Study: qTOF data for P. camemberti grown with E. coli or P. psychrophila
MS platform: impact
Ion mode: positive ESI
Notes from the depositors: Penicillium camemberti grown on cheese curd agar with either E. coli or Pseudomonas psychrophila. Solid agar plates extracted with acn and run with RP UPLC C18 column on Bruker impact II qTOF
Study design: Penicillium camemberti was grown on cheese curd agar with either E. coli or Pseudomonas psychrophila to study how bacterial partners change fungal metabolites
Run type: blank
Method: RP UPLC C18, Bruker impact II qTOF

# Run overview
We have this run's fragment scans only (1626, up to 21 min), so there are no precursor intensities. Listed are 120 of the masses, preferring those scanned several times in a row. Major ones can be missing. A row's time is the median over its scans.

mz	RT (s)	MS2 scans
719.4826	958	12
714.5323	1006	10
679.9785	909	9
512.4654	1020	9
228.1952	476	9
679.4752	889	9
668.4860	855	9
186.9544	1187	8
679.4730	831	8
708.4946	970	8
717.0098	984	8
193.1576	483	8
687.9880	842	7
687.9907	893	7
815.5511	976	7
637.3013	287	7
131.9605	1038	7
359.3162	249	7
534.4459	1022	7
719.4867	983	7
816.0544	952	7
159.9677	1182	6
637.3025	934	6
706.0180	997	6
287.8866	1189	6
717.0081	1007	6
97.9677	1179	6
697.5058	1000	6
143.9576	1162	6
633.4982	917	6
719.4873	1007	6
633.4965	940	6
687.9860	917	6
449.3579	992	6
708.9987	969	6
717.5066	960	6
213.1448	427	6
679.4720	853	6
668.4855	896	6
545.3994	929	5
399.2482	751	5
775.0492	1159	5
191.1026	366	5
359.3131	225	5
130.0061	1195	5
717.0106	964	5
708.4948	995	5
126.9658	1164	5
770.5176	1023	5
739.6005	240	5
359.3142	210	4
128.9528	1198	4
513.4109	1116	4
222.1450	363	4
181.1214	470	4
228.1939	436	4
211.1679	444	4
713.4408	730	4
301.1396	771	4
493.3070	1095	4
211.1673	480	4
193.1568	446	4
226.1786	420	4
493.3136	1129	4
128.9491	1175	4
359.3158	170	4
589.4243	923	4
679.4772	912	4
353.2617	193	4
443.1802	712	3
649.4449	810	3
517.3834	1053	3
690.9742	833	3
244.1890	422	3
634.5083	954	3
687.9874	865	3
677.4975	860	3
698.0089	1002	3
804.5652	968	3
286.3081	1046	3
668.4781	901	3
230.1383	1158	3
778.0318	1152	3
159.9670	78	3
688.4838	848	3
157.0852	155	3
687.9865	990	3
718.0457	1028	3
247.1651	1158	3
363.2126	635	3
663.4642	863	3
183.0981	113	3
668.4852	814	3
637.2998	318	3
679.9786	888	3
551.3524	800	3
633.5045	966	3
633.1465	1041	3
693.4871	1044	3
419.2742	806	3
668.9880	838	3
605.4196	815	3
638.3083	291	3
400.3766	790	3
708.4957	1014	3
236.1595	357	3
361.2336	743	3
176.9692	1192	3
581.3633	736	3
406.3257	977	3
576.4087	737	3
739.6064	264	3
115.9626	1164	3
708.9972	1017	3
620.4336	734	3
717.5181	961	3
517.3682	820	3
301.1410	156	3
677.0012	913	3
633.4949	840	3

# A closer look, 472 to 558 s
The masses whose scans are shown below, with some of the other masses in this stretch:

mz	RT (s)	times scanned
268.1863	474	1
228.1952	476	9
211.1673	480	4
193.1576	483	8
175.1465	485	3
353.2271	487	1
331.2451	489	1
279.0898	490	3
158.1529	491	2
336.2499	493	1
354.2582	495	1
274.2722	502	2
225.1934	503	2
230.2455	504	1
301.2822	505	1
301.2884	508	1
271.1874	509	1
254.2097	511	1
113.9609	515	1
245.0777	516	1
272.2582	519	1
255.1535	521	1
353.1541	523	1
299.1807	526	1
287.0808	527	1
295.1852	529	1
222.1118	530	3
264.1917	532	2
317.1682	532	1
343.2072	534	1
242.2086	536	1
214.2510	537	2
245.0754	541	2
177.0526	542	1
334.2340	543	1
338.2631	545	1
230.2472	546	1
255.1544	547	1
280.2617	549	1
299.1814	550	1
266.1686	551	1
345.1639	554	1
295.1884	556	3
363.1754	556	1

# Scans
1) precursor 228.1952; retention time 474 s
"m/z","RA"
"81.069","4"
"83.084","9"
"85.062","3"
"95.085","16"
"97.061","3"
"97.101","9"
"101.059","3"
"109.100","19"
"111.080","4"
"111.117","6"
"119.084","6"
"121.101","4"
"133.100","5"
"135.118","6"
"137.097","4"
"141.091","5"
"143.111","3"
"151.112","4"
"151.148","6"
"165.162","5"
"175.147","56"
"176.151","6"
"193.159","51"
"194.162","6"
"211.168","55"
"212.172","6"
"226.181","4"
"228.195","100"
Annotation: Composition C13H26NO2+; not identified further.

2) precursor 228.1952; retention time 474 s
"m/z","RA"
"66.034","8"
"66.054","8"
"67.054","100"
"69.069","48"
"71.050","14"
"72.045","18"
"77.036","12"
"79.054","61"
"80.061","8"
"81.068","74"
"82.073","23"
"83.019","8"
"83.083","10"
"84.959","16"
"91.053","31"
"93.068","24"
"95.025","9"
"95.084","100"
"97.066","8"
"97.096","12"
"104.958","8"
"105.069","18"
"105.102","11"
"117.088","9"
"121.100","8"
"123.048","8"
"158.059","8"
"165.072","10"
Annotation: Composition C13H26NO2+; not identified further.

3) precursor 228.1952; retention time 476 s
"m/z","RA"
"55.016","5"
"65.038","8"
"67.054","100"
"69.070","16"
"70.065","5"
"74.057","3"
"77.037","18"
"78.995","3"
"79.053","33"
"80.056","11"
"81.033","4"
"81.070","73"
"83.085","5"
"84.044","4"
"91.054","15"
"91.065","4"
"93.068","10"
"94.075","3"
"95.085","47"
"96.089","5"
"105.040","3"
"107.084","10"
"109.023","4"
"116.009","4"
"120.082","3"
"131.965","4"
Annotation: Best ion formula, uncertain: C13H26NO2+. Confidence 0.81.
Annotated peaks:
  95.085: C7H11+
  91.054: C7H7+
  83.085: C6H11+
  81.070: C6H9+
  70.065: C4H8N+
  69.070: C5H9+
  67.054: C5H7+
  65.038: C5H5+

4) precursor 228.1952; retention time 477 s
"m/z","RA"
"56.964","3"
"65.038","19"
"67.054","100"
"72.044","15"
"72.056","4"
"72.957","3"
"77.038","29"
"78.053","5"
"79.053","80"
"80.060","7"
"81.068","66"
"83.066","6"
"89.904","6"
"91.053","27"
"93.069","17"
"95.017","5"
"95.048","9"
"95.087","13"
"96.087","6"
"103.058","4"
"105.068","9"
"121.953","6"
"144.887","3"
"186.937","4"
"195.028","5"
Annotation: Composition C13H26NO2+; not identified further.

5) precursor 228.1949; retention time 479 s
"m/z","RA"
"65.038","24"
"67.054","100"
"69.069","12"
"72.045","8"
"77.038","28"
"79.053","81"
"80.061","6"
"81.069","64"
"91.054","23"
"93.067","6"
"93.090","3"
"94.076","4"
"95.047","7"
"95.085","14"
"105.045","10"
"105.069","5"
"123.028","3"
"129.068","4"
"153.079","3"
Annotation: Best ion formula, uncertain: C13H26NO2+. Confidence 0.81.
Annotated peaks:
  95.085: C7H11+
  91.054: C7H7+
  81.069: C6H9+
  77.038: C6H5+
  72.045: C3H6NO+
  67.054: C5H7+
  65.038: C5H5+

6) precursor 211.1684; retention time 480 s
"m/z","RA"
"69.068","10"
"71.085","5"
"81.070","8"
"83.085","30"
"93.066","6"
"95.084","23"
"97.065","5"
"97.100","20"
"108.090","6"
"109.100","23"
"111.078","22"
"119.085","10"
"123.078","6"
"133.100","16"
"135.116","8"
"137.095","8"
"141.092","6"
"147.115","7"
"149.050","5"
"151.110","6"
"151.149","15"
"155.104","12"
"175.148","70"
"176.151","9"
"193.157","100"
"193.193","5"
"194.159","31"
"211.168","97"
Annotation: Best ion formula, uncertain: C13H23O2+.

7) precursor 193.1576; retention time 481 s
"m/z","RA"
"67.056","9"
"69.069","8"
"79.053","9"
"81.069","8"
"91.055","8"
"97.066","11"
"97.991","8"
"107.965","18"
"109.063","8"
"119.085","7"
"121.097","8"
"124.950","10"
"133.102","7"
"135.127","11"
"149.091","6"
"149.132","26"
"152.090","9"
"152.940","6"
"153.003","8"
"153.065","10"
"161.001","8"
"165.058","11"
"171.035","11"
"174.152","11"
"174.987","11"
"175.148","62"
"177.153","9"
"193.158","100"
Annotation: Best ion formula, uncertain: C13H21O+. Possibly formed in the source.

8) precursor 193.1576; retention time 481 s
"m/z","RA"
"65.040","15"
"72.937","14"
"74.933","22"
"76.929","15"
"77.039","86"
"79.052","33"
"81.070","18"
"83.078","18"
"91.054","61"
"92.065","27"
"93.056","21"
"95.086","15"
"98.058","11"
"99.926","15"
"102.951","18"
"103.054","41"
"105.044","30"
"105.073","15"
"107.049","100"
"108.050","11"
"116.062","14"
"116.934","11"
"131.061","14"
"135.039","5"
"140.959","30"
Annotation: Best ion formula, uncertain: C13H21O+. Possibly formed in the source. Much of the strong signal is not assigned to this ion.

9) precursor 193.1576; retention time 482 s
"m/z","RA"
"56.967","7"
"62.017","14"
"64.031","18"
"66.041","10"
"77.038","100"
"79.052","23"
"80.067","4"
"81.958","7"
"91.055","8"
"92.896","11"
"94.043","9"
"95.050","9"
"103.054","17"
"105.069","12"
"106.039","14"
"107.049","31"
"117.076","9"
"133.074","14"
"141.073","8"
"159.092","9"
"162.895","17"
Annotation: Best ion formula, uncertain: C13H21O+. Possibly formed in the source. Confidence 0.79.
Annotated peaks:
  107.049: C7H7O+ (C6H14 lost)
  105.069: C8H9+ (C5H12O lost)
  103.054: C8H7+
  91.055: C7H7+
  77.038: C6H5+
  64.031: C5H4+•

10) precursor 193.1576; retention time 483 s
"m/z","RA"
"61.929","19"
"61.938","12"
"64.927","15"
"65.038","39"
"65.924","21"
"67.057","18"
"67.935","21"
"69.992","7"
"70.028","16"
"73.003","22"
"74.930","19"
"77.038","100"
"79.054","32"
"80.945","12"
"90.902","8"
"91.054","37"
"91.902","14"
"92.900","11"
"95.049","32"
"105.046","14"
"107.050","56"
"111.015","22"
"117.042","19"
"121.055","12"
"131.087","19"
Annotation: Best ion formula, uncertain: C13H21O+. Confidence 0.87.
Annotated peaks:
  107.050: C7H7O+ (C6H14 lost)
  95.049: C6H7O+ (C7H14 lost)
  91.054: C7H7+
  79.054: C6H7+
  77.038: C6H5+
  65.038: C5H5+

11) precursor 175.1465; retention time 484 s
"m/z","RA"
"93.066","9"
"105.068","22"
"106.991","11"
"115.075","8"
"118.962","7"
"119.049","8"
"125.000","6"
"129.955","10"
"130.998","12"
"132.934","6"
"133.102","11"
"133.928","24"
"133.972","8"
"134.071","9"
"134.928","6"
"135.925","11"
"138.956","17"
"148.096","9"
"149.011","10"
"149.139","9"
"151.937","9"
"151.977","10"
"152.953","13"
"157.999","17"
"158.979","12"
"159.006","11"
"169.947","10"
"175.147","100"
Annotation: Best ion formula, uncertain: C13H19+. This ion alone may not settle the call. Much of the strong signal is not assigned to this ion.

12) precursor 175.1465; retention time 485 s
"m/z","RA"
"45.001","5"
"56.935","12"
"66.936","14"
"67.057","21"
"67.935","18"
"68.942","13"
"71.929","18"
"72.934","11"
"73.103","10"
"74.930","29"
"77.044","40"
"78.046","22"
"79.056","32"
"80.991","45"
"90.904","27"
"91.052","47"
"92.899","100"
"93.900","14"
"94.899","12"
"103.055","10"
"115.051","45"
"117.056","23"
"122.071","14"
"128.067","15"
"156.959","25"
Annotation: Best ion formula, uncertain: C13H19+. This ion alone may not settle the call. Much of the strong signal is not assigned to this ion.

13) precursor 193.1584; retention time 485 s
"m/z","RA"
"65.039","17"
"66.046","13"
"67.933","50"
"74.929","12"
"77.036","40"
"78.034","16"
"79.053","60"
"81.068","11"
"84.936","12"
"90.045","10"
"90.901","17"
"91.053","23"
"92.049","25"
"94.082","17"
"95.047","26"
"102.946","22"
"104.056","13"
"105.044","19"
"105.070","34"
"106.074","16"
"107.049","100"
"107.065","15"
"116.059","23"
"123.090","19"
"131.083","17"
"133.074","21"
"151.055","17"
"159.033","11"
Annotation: Best ion formula, uncertain: C13H21O+. Much of the strong signal is not assigned to this ion.

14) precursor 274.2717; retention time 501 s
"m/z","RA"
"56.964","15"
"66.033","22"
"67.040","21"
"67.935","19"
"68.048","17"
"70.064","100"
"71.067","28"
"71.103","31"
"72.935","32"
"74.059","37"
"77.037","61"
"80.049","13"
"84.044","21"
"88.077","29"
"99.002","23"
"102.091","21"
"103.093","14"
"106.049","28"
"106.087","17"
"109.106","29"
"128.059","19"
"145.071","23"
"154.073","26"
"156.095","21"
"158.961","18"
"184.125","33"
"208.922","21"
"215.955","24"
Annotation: Composition C16H36NO2+; not identified further. A better scan would help confirm this. Much of the strong signal is not assigned to this ion.

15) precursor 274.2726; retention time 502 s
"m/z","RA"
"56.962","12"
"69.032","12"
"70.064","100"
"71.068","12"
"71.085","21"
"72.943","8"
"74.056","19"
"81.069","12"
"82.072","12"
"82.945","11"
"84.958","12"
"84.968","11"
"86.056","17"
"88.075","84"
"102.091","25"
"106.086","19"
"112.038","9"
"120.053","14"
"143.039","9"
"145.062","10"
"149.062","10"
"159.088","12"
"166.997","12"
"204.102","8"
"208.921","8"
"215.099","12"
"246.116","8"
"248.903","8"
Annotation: Composition C16H36NO2+; not identified further.

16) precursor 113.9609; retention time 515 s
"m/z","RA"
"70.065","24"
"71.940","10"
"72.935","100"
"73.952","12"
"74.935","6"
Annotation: Likely inorganic or metal-containing ion. Confidence 0.65.

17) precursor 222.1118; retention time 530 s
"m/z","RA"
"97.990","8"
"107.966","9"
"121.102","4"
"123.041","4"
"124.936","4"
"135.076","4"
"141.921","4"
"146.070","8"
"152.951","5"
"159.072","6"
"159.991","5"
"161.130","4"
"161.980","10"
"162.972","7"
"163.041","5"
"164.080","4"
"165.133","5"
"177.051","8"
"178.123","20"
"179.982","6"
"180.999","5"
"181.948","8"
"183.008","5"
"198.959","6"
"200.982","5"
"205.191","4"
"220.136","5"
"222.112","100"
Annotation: Best ion formula, uncertain: C12H16NO3+. A better scan would help confirm this.

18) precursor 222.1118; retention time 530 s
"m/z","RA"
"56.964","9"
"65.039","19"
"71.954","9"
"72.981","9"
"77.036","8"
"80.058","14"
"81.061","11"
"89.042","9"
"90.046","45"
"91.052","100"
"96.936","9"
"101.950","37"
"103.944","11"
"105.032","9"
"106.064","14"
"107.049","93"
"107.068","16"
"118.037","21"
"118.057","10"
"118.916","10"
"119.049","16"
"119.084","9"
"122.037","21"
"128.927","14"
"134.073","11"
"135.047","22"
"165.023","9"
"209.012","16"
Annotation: Best ion formula, uncertain: C12H16NO3+. Much of the strong signal is not assigned to this ion.

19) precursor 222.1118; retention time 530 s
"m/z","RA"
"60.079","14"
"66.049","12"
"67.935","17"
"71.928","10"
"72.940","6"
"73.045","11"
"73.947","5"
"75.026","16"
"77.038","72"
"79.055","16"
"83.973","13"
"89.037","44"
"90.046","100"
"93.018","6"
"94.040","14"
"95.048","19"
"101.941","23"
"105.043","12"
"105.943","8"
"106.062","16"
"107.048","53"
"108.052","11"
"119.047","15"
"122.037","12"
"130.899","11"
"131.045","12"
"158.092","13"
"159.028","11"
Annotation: Best ion formula, uncertain: C12H16NO3+.

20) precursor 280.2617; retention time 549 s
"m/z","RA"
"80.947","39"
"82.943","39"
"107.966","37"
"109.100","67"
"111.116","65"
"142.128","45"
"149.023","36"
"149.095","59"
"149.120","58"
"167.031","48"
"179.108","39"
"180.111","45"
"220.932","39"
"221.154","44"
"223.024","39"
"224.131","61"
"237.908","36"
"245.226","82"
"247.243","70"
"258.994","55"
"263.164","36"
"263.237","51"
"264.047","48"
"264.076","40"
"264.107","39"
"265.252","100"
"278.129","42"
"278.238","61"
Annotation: Best ion formula, uncertain: C18H34NO+.

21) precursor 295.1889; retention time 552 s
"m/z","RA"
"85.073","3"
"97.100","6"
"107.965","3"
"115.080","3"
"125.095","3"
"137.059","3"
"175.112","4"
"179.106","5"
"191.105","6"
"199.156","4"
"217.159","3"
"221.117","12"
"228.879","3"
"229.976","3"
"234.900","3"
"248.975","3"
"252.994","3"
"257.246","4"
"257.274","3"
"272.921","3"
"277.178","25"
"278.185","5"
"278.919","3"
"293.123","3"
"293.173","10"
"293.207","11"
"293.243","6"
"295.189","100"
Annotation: Best ion formula, uncertain: C17H27O4+. A better scan would help confirm this.

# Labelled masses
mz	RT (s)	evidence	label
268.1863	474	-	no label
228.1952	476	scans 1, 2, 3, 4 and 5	probably C13H26NO2+
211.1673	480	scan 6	tentatively C13H23O2+
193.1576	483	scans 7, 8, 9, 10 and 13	tentatively C13H21O+
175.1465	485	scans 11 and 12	tentatively C13H19+ (the spectrum may be mixed)
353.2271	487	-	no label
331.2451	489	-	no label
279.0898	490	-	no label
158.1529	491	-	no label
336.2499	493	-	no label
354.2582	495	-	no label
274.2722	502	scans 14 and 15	probably C16H36NO2+ (the spectrum may be mixed)
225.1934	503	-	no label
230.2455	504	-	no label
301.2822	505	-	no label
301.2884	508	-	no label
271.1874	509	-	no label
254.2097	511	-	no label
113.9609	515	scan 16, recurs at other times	probably an inorganic or metal-containing ion (perhaps background, or a peak's tail)
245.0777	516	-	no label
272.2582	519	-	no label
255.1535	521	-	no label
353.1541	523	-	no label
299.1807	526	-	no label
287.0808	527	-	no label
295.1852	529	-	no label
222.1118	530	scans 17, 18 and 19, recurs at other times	tentatively C12H16NO3+ (perhaps background, or a peak's tail)
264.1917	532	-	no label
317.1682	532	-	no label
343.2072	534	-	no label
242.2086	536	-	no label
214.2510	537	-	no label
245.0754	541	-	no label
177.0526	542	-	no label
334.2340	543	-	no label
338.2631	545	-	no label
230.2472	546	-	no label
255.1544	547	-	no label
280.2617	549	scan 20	tentatively C18H34NO+
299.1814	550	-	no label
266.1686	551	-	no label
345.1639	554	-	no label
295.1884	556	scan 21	tentatively C17H27O4+
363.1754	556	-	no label